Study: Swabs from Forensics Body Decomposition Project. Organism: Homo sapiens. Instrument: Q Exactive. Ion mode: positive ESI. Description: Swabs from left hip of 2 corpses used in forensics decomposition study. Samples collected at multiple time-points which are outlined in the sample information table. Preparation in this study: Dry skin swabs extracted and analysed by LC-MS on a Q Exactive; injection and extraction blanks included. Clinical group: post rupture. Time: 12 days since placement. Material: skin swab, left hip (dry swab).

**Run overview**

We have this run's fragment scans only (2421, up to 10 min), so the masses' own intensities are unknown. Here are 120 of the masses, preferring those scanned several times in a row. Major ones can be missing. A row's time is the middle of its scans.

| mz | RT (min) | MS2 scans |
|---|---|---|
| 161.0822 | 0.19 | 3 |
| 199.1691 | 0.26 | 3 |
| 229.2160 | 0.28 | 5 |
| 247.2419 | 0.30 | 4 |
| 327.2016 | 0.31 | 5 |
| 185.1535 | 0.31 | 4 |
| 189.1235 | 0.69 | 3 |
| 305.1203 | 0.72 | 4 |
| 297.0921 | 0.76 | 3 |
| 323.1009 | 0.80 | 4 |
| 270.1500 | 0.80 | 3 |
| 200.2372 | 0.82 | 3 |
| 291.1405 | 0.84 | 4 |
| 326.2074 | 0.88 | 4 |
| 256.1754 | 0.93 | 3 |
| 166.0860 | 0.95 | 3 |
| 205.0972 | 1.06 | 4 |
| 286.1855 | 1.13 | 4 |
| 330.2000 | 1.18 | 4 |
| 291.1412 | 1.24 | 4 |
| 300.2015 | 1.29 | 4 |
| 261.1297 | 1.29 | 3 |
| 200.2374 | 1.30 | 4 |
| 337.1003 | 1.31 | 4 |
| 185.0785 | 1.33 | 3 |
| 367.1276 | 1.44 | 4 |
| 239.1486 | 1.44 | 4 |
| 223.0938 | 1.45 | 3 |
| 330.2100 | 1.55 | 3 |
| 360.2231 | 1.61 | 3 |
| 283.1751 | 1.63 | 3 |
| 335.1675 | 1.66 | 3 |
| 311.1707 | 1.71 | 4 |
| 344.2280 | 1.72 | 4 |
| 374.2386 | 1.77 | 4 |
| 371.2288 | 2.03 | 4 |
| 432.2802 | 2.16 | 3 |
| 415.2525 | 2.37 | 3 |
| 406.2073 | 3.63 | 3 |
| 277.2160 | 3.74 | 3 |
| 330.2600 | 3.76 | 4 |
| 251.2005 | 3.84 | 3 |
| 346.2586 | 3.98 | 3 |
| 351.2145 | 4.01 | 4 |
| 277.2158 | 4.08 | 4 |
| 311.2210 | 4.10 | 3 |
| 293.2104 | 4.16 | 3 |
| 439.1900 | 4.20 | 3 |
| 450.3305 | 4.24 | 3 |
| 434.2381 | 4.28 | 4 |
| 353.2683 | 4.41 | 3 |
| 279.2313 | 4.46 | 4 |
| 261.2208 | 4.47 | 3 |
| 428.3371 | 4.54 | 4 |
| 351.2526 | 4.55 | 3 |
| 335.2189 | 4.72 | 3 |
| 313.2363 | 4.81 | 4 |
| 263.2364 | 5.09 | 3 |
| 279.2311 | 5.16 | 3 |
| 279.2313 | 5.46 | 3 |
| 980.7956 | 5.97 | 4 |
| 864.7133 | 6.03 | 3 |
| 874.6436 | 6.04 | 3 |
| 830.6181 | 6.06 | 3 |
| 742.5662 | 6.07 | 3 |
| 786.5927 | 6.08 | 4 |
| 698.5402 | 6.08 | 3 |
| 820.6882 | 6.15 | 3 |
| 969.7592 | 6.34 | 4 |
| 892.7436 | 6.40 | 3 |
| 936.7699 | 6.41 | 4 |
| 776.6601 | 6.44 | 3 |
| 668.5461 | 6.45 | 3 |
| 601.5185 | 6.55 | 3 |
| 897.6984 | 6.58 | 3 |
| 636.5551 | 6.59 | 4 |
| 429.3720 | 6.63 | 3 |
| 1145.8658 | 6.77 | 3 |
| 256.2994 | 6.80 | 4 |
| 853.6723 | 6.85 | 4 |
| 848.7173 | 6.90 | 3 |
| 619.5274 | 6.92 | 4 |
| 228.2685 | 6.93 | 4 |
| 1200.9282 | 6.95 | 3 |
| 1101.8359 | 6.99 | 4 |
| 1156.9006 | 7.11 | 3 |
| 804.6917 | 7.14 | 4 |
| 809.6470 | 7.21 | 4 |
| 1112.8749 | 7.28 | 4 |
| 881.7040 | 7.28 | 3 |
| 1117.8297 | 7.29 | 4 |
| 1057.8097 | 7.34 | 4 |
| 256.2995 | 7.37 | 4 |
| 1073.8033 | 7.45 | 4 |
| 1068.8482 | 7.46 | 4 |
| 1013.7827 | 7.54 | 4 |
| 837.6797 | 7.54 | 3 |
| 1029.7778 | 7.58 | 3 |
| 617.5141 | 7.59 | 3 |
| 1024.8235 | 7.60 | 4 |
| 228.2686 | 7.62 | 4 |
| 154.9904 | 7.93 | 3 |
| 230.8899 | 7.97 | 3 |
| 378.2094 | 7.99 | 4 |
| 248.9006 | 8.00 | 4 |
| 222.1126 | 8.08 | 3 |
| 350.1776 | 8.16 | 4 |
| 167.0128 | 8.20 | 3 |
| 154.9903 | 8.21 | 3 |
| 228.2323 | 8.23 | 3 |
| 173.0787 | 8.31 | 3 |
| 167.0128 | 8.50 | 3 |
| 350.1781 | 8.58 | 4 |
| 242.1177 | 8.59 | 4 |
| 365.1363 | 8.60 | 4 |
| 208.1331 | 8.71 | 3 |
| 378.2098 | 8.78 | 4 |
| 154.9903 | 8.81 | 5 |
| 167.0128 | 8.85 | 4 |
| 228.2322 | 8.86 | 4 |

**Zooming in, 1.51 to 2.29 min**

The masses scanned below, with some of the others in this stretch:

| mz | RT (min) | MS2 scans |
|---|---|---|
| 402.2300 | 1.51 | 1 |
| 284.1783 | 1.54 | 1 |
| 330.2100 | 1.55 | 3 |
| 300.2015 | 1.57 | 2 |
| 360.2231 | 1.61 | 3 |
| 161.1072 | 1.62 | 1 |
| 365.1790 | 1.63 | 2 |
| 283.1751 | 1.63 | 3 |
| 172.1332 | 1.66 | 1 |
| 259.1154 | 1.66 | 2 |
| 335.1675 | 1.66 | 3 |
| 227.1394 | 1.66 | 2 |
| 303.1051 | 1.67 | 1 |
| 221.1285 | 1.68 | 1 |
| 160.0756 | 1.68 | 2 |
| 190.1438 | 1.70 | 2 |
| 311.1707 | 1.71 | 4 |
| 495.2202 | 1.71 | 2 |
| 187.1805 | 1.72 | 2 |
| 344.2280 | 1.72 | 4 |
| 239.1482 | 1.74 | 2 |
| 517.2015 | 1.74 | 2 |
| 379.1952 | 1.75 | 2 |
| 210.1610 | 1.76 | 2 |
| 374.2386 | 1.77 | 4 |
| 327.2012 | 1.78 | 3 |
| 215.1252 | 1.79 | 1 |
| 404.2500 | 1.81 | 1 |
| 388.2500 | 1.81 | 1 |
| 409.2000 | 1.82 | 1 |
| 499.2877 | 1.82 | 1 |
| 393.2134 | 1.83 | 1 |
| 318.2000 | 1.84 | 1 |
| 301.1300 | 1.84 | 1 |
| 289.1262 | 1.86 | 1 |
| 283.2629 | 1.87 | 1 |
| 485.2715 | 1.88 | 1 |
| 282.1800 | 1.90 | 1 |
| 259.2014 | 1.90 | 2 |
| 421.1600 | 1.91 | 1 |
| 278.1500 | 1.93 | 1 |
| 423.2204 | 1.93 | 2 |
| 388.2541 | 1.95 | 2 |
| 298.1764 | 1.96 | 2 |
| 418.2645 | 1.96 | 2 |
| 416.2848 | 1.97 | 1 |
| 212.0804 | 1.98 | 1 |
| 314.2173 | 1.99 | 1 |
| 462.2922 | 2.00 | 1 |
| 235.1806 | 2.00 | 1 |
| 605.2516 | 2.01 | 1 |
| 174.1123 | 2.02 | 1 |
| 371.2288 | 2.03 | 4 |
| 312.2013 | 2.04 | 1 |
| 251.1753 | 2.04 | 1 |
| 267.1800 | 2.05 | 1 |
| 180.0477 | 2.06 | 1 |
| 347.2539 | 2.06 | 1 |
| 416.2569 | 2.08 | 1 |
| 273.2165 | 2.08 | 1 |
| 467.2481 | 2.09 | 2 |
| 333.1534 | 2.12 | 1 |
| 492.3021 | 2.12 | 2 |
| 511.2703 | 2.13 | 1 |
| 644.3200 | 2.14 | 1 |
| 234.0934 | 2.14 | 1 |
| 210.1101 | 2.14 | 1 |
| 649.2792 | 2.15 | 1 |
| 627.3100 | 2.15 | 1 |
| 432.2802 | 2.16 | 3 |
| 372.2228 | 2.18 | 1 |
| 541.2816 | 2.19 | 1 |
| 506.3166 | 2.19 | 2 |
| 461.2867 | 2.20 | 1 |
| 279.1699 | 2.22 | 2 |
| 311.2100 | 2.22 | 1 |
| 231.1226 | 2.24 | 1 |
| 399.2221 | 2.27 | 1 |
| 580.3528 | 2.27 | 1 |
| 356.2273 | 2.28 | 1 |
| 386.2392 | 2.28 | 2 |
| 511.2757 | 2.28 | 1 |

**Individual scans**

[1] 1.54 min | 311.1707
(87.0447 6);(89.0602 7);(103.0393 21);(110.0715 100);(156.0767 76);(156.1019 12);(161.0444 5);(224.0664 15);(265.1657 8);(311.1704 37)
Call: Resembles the [M+H]+ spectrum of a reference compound (CCCCC(=O)NC(Cc1c[nH]cn1)C(=O)O, m/z 240.1343); the precursor differs by +C3H5NO. So [M+H]+ of C14H22N4O4. Treat the relationship as a lead only.
Peaks: 311.1704: precursor | 265.1657: C13H21N4O2+ (loss of CH2O2) | 156.1019: C8H14NO2+ | 156.0767: C6H10N3O2+ | 110.0715: C5H8N3+

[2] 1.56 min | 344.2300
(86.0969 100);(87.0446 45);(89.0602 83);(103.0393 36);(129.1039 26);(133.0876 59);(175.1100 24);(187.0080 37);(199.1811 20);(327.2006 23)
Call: Low-mass fragments fit 103.0393 C4H7O3+, 89.0602 C4H9O2+, 87.0446 C4H7O2+, 86.0969 C5H12N+. Often a marker: 89.0602 (polyethylene glycol unit), 86.0969 (leucine or isoleucine immonium); isomers are possible.

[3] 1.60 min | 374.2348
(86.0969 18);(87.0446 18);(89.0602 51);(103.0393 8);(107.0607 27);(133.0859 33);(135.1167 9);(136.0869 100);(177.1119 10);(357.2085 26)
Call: Neutral losses: NH3 to 357.2085. Low-mass fragments fit 136.0869 C7H10N3+, 135.1167 C10H15+, 107.0607 C6H7N2+, 103.0393 C4H7O3+, 89.0602 C4H9O2+, 87.0446 C4H7O2+, 86.0969 C5H12N+. Often a marker: 89.0602 (polyethylene glycol unit), 86.0969 (leucine or isoleucine immonium); isomers are possible.

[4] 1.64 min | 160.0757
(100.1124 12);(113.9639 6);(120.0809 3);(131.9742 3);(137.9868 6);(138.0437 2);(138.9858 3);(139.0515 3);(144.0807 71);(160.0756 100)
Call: Formula candidates: C10H10NO+, score 0.50. Low-mass fragments fit 144.0807 C10H10N+.

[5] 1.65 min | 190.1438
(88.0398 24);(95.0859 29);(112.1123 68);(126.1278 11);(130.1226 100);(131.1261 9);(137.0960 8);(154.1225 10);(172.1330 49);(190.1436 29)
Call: Likely formula C9H19NO3 ([M+H]+, ion C9H20NO3+). Likely class: Carboxylic acids and derivatives.
Peaks: 190.1436: precursor | 172.1330: C9H18NO2+ (loss of H2O) | 154.1225: C9H16NO+ (loss of 2 H2O) | 137.0960: C9H13O+ (loss of 2 H2O + NH3) | 130.1226: C7H16NO+ (loss of C2H4O2) | 126.1278: C8H16N+ (loss of CH2O2 + H2O) | 112.1123: C7H14N+ (loss of C2H6O3) | 95.0859: C7H11+ | 88.0398: C3H6NO2+
Candidates for C9H19NO3 [M+H]+, with the chance of each: 0.13 CCCCCC(O)C(N)CC(=O)O (in silico) | 0.87 none of these

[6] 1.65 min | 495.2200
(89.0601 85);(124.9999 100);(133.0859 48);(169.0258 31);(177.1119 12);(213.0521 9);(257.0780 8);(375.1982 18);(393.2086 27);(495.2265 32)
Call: Likely formula C18H39O13P ([M+H]+, ion C18H40O13P+). Likely class: Organic phosphoric acids and derivatives.
Peaks: 495.2265: precursor | 257.0780: C8H18O7P+ | 213.0521: C6H14O6P+ | 177.1119: C8H17O4+ | 169.0258: C4H10O5P+ | 124.9999: C2H6O4P+ | 89.0601: C4H9O2+
Candidates for C18H39O13P [M+H]+, with the chance of each: 0.19 O=P(O)(O)OCCOCCOCCOCCOCCOCCOCCOCCOCCO (in silico) | 0.05 tris[2-[2-(2-hydroxyethoxy)ethoxy]ethyl] phosphate, O=P(OCCOCCOCCO)(OCCOCCOCCO)OCCOCCOCCO | 0.76 none of these

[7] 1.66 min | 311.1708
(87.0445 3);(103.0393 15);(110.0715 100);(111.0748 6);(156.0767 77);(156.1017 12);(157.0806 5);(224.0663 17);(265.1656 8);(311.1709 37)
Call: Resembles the [M+H]+ spectrum of a known compound (CCCCC(=O)NC(Cc1c[nH]cn1)C(=O)O, m/z 240.1343); the precursor differs by +C3H5NO. Likely C14H22N4O4, observed as [M+H]+. The link is tentative.
Peaks: 311.1709: precursor | 265.1656: C13H21N4O2+ (loss of CH2O2) | 156.1017: C8H14NO2+ | 156.0767: C6H10N3O2+ | 110.0715: C5H8N3+

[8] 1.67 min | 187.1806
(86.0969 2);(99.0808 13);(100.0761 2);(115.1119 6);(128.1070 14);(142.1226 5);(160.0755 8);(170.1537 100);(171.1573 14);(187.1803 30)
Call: Likely formula C10H22N2O ([M+H]+, ion C10H23N2O+). Likely class: Carboximidic acids and derivatives.
Peaks: 187.1803: precursor | 170.1537: C10H20NO+ (loss of NH3) | 142.1226: C8H16NO+ (loss of C2H7N) | 128.1070: C7H14NO+ (loss of C3H9N) | 115.1119: C7H15O+ (loss of C3H8N2) | 99.0808: C6H11O+ (loss of C4H12N2)

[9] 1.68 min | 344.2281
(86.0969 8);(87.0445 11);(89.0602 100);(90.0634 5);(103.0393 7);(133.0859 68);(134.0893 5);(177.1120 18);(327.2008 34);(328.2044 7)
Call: [M+NH4]+ of C14H30O8, probably heptaethylene glycol, OCCOCCOCCOCCOCCOCCOCCO. Likely class: Organooxygen compounds.
Peaks: 327.2008: C14H31O8+ (loss of NH3) | 177.1120: C8H17O4+ | 103.0393: C4H7O3+ | 89.0602: C4H9O2+ | 87.0445: C4H7O2+
Candidates for C14H30O8 [M+NH4]+, with the chance of each: 0.81 heptaethylene glycol, OCCOCCOCCOCCOCCOCCOCCO | 0.19 none of these

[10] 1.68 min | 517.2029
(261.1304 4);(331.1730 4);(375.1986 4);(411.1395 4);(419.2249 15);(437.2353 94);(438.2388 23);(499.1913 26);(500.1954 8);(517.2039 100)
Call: Elutes with scan 6, and the two masses fit one molecule, C18H39O13P, as [M+H]+ there and [M+Na]+ here. The ion is then C18H39NaO13P+.
Peaks: 517.2039: precursor | 499.1913: C18H37NaO12P+ (loss of H2O) | 437.2353: C18H38NaO10+ (loss of HPO3) | 419.2249: C18H36NaO9+ (loss of H3PO4) | 411.1395: C14H29NaO10P+ | 375.1986: C16H32NaO8+
Candidates for C18H39O13P [M+Na]+, with the chance of each: 0.16 O=P(O)(O)OCCOCCOCCOCCOCCOCCOCCOCCOCCO (in silico) | 0.84 none of these

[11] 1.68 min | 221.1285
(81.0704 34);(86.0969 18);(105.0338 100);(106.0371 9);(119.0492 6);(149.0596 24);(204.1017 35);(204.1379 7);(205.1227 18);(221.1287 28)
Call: Likely formula C12H16N2O2 ([M+H]+, ion C12H17N2O2+). Likely class: Benzene and substituted derivatives.
Peaks: 221.1287: precursor | 204.1017: C12H14NO2+ (loss of NH3) | 149.0596: C9H9O2+ (loss of C3H8N2) | 119.0492: C8H7O+ | 105.0338: C7H5O+ | 86.0969: C5H12N+ | 81.0704: C6H9+

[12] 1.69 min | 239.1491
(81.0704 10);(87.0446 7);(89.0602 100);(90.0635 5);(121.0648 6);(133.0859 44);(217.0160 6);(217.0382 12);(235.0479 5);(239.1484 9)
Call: The ion is C10H23O6+. Possibly formed in the source.
Peaks: 239.1484: precursor | 121.0648: C8H9O+ | 89.0602: C4H9O2+ | 87.0446: C4H7O2+ | 81.0704: C6H9+

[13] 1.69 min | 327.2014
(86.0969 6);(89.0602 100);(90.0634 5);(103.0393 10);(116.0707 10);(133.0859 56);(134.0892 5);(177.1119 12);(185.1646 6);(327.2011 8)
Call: Comes out with scan 9, and together they fit one molecule, C14H30O8, as [M+NH4]+ there and [M+H]+ here. [M+H]+ of C14H30O8, probably heptaethylene glycol, OCCOCCOCCOCCOCCOCCOCCO. Likely class: Organooxygen compounds.
Peaks: 327.2011: precursor | 177.1119: C8H17O4+ | 103.0393: C4H7O3+ | 89.0602: C4H9O2+
Candidates for C14H30O8 [M+H]+, with the chance of each: 0.83 heptaethylene glycol, OCCOCCOCCOCCOCCOCCOCCO | 0.17 none of these

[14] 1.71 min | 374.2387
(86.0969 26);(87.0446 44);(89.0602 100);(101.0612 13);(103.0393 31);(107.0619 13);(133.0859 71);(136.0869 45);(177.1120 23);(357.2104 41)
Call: The ion is C15H36NO9+. Likely class: Glycerolipids.
Peaks: 177.1120: C8H17O4+ | 103.0393: C4H7O3+ | 89.0602: C4H9O2+ | 87.0446: C4H7O2+

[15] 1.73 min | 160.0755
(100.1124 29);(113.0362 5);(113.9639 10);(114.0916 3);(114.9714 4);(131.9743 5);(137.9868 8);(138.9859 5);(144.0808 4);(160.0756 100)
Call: Tentative composition C10H10NO+. This spectrum alone may not be enough to confirm it.

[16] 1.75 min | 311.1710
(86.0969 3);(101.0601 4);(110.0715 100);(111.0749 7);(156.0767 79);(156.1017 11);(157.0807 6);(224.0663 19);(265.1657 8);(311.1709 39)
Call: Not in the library, but it fragments like a known compound (CCCCC(=O)NC(Cc1c[nH]cn1)C(=O)O) offset by +71.0371 = +C3H5NO. That gives C14H22N4O4 ([M+H]+). The link is tentative.
Peaks: 311.1709: precursor | 265.1657: C13H21N4O2+ (loss of CH2O2) | 156.1017: C8H14NO2+ | 156.0767: C6H10N3O2+ | 110.0715: C5H8N3+ | 86.0969: C5H12N+

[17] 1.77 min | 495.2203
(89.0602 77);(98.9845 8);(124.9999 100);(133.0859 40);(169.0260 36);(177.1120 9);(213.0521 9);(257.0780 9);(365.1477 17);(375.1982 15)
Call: Likely formula C18H39O13P ([M+H]+, ion C18H40O13P+). Likely class: Organic phosphoric acids and derivatives.
Peaks: 257.0780: C8H18O7P+ | 213.0521: C6H14O6P+ | 177.1120: C8H17O4+ | 169.0260: C4H10O5P+ | 124.9999: C2H6O4P+ | 98.9845: H4O4P+ | 89.0602: C4H9O2+
Candidates for C18H39O13P [M+H]+, with the chance of each: 0.19 O=P(O)(O)OCCOCCOCCOCCOCCOCCOCCOCCOCCO (in silico) | 0.05 tris[2-[2-(2-hydroxyethoxy)ethoxy]ethyl] phosphate, O=P(OCCOCCOCCO)(OCCOCCOCCO)OCCOCCOCCO | 0.76 none of these

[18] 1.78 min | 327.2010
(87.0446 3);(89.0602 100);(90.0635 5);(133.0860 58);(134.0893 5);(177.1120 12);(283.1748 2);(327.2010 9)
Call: Appears at about the same time as scan 9, and the two masses fit one molecule, C14H30O8, as [M+NH4]+ there and [M+H]+ here. The ion is then C14H31O8+.
Peaks: 327.2010: precursor | 177.1120: C8H17O4+ | 89.0602: C4H9O2+

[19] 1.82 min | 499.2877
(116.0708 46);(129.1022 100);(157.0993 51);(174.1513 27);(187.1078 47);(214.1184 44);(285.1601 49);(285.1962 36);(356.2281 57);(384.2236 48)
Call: Tentative composition C22H39N6O7+.
Peaks: 384.2236: C17H30N5O5+ | 356.2281: C16H30N5O4+ | 285.1962: C18H25N2O+ | 214.1184: C9H16N3O3+ | 187.1078: C8H15N2O3+ | 129.1022: C6H13N2O+ | 116.0708: C5H10NO2+
Candidates for C22H38N6O7 [M+H]+, with the chance of each: 0.22 CC(NC(=O)C(NC(=O)CNC(=O)C(NC(=O)CN)C(C)C)C(C)C)C(=O)N1CCCC1C(=O)O | 0.78 none of these

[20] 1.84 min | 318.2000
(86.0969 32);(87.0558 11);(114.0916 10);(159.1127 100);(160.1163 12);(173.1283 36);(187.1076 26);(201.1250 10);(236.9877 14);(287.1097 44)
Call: Likely formula C14H27N3O5 ([M+H]+, ion C14H28N3O5+). Likely class: Carboxylic acids and derivatives.
Peaks: 187.1076: C8H15N2O3+ | 173.1283: C8H17N2O2+ | 159.1127: C7H15N2O2+ | 114.0916: C6H12NO+ | 87.0558: C3H7N2O+ | 86.0969: C5H12N+
Candidates for C14H27N3O5 [M+H]+, with the chance of each: 0.20 Ser-Val-Ile, CCC(C)C(NC(=O)C(NC(=O)C(N)CO)C(C)C)C(=O)O | 0.15 Ser-Val-Leu, CC(C)CC(NC(=O)C(NC(=O)C(N)CO)C(C)C)C(=O)O | 0.07 Ser-Leu-Val, CC(C)CC(NC(=O)C(N)CO)C(=O)NC(C(=O)O)C(C)C | 0.58 none of these

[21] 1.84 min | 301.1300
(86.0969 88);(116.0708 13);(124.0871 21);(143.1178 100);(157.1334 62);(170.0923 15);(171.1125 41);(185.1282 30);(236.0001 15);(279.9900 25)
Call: Low-mass fragments fit 124.0871 C6H10N3+, 116.0708 C5H10NO2+, 86.0969 C5H12N+. Often a marker: 86.0969 (leucine or isoleucine immonium); isomers are possible.

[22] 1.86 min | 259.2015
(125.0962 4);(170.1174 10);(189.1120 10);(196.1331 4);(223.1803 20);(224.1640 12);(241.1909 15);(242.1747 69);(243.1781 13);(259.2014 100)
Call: Likely formula C13H26N2O3 ([M+H]+, ion C13H27N2O3+). Likely class: Fatty Acyls.
Peaks: 259.2014: precursor | 242.1747: C13H24NO3+ (loss of NH3) | 241.1909: C13H25N2O2+ (loss of H2O) | 224.1640: C13H22NO2+ (loss of H2O + NH3) | 223.1803: C13H23N2O+ (loss of 2 H2O) | 196.1331: C11H18NO2+ | 170.1174: C9H16NO2+ (loss of C4H11NO) | 125.0962: C8H13O+
Candidates for C13H26N2O3 [M+H]+, with the chance of each: 0.18 NCCCCNC(=O)CCCCCCCC(=O)O (in silico) | 0.82 none of these

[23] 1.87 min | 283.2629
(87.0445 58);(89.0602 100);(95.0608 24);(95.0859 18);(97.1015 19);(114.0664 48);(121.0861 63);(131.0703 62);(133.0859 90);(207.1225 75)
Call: The ion is C18H35O2+.

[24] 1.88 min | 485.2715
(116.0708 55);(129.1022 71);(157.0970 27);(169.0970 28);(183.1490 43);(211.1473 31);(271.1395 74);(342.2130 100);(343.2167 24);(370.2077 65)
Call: Low-mass fragments fit 116.0708 C5H10NO2+.

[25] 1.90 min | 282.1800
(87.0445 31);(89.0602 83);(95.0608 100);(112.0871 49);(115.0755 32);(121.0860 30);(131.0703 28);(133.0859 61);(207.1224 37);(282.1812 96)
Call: Formula candidates: C14H24N3O3+, score 0.83. The first would be C14H23N3O3 as [M+H]+. Under C14H24N3O3+: assigned product ions: 131.0703 C6H11O3+, 115.0755 C6H11O2+, 112.0871 C5H10N3+, 95.0608 C5H7N2+, 87.0445 C4H7O2+.

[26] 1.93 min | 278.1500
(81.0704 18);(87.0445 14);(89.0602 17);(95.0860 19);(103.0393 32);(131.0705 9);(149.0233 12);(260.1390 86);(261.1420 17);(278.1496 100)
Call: Tentative composition C14H20N3O3+.
Peaks: 278.1496: precursor | 260.1390: C14H18N3O2+ (loss of H2O) | 149.0233: C8H5O3+ | 131.0705: C6H11O3+ | 103.0393: C4H7O3+ | 95.0860: C7H11+ | 87.0445: C4H7O2+ | 81.0704: C6H9+

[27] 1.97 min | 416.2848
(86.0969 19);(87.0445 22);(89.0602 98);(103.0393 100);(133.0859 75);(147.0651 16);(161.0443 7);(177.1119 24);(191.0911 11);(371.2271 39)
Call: Likely formula C18H38O9 ([M+NH4]+, ion C18H42NO9+). Likely class: Organooxygen compounds.
Peaks: 371.2271: C16H35O9+ (loss of C2H7N) | 191.0911: C8H15O5+ | 177.1119: C8H17O4+ | 161.0443: C6H9O5+ | 147.0651: C6H11O4+ | 103.0393: C4H7O3+ | 89.0602: C4H9O2+ | 87.0445: C4H7O2+

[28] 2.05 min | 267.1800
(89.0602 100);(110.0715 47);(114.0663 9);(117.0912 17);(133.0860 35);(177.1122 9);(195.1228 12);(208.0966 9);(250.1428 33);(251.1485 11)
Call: Tentative composition C12H27O6+.
Peaks: 195.1228: C8H19O5+ (loss of C4H8O) | 177.1122: C8H17O4+ (loss of C4H10O2) | 117.0912: C6H13O2+ | 89.0602: C4H9O2+

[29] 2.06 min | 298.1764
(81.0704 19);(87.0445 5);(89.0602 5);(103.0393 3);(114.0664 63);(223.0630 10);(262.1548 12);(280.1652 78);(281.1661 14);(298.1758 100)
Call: Formula candidates: C14H24N3O4+, score 0.84. The first would be C14H23N3O4 as [M+H]+. Under C14H24N3O4+: fragment formulas: 280.1652 C14H22N3O3+, 262.1548 C14H20N3O2+, 114.0664 C4H8N3O+, 103.0393 C4H7O3+, 87.0445 C4H7O2+, 81.0704 C6H9+.

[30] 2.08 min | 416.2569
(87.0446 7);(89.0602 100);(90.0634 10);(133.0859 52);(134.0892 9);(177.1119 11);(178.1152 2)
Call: [M+H]+ of C18H38O10, probably Nonaethylene glycol, OCCOCCOCCOCCOCCOCCOCCOCCOCCO. Likely class: Organooxygen compounds. The selected precursor is its M+1 isotope peak.

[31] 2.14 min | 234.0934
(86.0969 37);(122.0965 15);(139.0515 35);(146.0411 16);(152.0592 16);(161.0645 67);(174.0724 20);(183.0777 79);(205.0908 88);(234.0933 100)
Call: Neutral losses: C2H4O2 to 174.0724. Low-mass fragments fit 122.0965 C8H12N+.

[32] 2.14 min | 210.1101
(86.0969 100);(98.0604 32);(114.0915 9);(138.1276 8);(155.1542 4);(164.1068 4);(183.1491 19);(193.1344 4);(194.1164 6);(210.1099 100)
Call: Likely formula C9H17NO3 ([M+Na]+, ion C9H17NNaO3+). This ion alone may not settle the call.
Peaks: 210.1099: precursor | 114.0915: C6H12NO+ (loss of C3H5NaO2) | 98.0604: C5H8NO+ | 86.0969: C5H12N+

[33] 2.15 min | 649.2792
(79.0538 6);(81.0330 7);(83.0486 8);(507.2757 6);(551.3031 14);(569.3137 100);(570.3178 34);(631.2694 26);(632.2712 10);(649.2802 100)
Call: Tentative composition C24H51NaO16P+.
Peaks: 649.2802: precursor | 631.2694: C24H49NaO15P+ (loss of H2O) | 569.3137: C24H50NaO13+ (loss of HPO3) | 551.3031: C24H48NaO12+ (loss of H3PO4) | 83.0486: C5H7O+ | 81.0330: C5H5O+ | 79.0538: C6H7+
Candidates for C24H51O16P [M+Na]+, with the chance of each: 0.21 O=P(O)(O)OCCOCCOCCOCCOCCOCCOCCOCCOCCOCCOCCOCCO (in silico) | 0.79 none of these

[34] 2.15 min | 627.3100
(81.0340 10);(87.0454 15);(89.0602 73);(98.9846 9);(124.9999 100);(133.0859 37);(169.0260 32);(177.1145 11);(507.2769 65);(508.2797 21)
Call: Low-mass fragments fit 89.0602 C4H9O2+, 81.0340 C5H5O+. Often a marker: 89.0602 (polyethylene glycol unit); isomers are possible.

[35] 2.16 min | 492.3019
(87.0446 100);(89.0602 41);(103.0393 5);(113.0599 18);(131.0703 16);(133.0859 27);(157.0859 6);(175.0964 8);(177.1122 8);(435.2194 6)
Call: [M+NH4]+ of C20H42O12; a weak lead is OCCOCCOCCOCCOCCOOCCOCCOCCOCCOCCO or something close to it. Likely class: Organooxygen compounds.
Peaks: 177.1122: C8H17O4+ | 175.0964: C8H15O4+ | 157.0859: C8H13O3+ | 131.0703: C6H11O3+ | 113.0599: C6H9O2+ | 103.0393: C4H7O3+ | 89.0602: C4H9O2+ | 87.0446: C4H7O2+
Candidates for C20H42O12 [M+NH4]+, with the chance of each: 0.20 OCCOCCOCCOCCOCCOOCCOCCOCCOCCOCCO | 0.80 none of these

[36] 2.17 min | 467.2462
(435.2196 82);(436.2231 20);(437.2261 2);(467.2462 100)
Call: Likely formula C19H40O11 ([M+Na]+, ion C19H40NaO11+). This ion alone may not settle the call.
Peaks: 467.2462: precursor | 435.2196: C18H36NaO10+ (loss of CH4O)

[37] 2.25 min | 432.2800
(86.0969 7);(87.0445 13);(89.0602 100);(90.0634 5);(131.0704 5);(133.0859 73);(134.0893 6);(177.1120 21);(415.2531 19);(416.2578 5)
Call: [M+NH4]+ of C18H38O10, probably Nonaethylene glycol, OCCOCCOCCOCCOCCOCCOCCOCCOCCO. Likely class: Organooxygen compounds.
Peaks: 415.2531: C18H39O10+ (loss of NH3) | 177.1120: C8H17O4+ | 131.0704: C6H11O3+ | 89.0602: C4H9O2+ | 87.0445: C4H7O2+
Candidates for C18H38O10 [M+NH4]+, with the chance of each: 0.87 Nonaethylene glycol, OCCOCCOCCOCCOCCOCCOCCOCCOCCO | 0.13 none of these

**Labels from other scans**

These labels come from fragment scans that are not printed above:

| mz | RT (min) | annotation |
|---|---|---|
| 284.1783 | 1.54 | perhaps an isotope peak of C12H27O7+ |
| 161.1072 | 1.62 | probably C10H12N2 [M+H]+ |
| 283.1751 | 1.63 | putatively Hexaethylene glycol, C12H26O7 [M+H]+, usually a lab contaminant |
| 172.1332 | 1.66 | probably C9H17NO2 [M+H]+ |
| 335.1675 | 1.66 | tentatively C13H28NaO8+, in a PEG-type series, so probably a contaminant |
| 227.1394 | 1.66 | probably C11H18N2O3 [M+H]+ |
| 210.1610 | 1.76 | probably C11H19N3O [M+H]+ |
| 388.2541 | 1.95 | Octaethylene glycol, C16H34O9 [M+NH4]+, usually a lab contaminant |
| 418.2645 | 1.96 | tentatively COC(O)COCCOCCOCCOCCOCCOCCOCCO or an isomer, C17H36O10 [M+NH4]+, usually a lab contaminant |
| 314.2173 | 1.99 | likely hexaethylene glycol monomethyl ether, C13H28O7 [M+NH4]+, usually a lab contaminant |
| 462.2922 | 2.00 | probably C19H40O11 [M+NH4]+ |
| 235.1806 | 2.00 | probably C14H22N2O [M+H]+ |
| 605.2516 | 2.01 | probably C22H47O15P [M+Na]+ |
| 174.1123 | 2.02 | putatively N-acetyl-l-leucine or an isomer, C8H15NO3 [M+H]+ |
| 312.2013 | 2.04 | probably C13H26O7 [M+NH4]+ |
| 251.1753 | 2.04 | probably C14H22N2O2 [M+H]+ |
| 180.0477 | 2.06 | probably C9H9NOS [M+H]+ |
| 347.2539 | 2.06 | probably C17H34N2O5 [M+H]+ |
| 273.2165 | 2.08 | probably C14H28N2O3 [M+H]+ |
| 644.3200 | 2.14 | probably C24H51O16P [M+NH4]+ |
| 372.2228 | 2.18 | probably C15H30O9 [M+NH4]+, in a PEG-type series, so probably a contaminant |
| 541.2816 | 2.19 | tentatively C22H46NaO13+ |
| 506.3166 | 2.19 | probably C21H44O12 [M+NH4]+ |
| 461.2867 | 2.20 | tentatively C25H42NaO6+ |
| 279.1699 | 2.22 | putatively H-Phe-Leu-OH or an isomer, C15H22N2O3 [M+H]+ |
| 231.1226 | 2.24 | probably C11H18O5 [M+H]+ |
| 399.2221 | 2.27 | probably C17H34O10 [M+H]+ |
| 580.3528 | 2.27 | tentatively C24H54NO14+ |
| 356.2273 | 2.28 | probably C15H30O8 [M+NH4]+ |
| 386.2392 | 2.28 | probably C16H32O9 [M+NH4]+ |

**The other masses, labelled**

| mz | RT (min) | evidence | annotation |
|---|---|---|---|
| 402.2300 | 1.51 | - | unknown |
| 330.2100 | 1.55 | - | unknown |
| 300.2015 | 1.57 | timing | probably [M+NH4]+ of the molecule that gives 283.1751 (putatively Hexaethylene glycol), usually a lab contaminant |
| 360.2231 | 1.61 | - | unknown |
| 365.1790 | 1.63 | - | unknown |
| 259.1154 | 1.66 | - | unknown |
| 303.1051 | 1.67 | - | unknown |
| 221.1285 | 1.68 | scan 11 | probably C12H16N2O2 [M+H]+ |
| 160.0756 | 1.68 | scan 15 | tentatively C10H10NO+ |
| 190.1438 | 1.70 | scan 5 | probably C9H19NO3 [M+H]+ |
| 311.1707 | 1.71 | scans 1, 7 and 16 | probably C14H22N4O4 [M+H]+ |
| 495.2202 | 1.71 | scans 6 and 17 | probably C18H39O13P [M+H]+ |
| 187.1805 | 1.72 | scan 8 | probably C10H22N2O [M+H]+ |
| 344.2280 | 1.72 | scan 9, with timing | probably [M+NH4]+ of the molecule that gives 327.2012 (likely heptaethylene glycol), usually a lab contaminant |
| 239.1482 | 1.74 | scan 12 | C10H23O6+ |
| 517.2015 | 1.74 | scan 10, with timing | probably [M+Na]+ of the molecule that gives 495.2202 (C18H39O13P) |
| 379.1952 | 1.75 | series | likely a PEG-type polymer or detergent, one of a series 44.026 Da apart in neutral mass |
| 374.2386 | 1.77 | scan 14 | C15H36NO9+ |
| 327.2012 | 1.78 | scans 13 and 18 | likely heptaethylene glycol, C14H30O8 [M+H]+, usually a lab contaminant |
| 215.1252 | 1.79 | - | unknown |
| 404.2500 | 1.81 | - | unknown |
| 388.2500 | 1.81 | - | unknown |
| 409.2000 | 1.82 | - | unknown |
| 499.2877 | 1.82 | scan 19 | tentatively C22H39N6O7+ |
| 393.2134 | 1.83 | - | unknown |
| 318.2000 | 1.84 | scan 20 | probably C14H27N3O5 [M+H]+ |
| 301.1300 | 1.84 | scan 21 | unknown |
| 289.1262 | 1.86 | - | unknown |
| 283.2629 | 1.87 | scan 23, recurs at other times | probably C18H35O2+ (perhaps background, or a peak's tail) |
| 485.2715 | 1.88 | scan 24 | unknown |
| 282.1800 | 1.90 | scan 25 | unknown |
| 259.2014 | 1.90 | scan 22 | probably C13H26N2O3 [M+H]+ |
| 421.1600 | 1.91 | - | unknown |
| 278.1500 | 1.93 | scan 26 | tentatively C14H20N3O3+ |
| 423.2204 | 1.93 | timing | probably [M+Na]+ of the molecule that gives 418.2645 (tentatively COC(O)COCCOCCOCCOCCOCCOCCOCCO or an isomer), usually a lab contaminant |
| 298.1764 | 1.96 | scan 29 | unknown |
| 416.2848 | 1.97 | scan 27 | probably C18H38O9 [M+NH4]+ |
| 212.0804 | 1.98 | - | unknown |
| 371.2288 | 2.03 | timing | probably [M+H]+ of the molecule that gives 388.2541 (Octaethylene glycol), usually a lab contaminant |
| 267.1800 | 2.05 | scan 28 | tentatively C12H27O6+ |
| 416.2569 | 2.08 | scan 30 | perhaps an isotope peak of C18H39O10+ |
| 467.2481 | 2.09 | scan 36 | probably C19H40O11 [M+Na]+, in a PEG-type series, so probably a contaminant |
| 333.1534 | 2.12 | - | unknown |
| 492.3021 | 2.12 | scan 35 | tentatively OCCOCCOCCOCCOCCOOCCOCCOCCOCCOCCO or an isomer, C20H42O12 [M+NH4]+, usually a lab contaminant |
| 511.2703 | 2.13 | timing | probably [M+Na]+ of the molecule that gives 506.3166 (C21H44O12) |
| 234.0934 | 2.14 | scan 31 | unknown |
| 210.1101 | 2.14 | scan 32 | probably C9H17NO3 [M+Na]+ |
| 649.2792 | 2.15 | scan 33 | tentatively C24H51NaO16P+ |
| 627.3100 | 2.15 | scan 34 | unknown |
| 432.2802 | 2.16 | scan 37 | likely Nonaethylene glycol, C18H38O10 [M+NH4]+, usually a lab contaminant |
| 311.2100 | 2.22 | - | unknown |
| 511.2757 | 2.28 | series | likely a PEG-type polymer or detergent, one of a series 44.026 Da apart in neutral mass |

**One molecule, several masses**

- At 1.63 min, 2 masses probably come from one molecule, putatively Hexaethylene glycol (C12H26O7), usually a lab contaminant: 283.1751 [M+H]+ and 300.2015 [M+NH4]+.
- At 1.71 min, 2 masses probably come from one molecule, C18H39O13P: 495.2202 [M+H]+ and 517.2015 [M+Na]+.
- At 1.78 min, 2 masses probably come from one molecule, likely heptaethylene glycol (C14H30O8), usually a lab contaminant: 327.2012 [M+H]+ and 344.2280 [M+NH4]+.
- At 1.95 min, 2 masses probably come from one molecule, Octaethylene glycol (C16H34O9), usually a lab contaminant: 388.2541 [M+NH4]+ and 371.2288 [M+H]+.
- At 1.96 min, 2 masses probably come from one molecule, tentatively COC(O)COCCOCCOCCOCCOCCOCCOCCO or an isomer (C17H36O10), usually a lab contaminant: 418.2645 [M+NH4]+ and 423.2204 [M+Na]+.
- At 2.19 min, 2 masses probably come from one molecule, C21H44O12: 506.3166 [M+NH4]+ and 511.2703 [M+Na]+.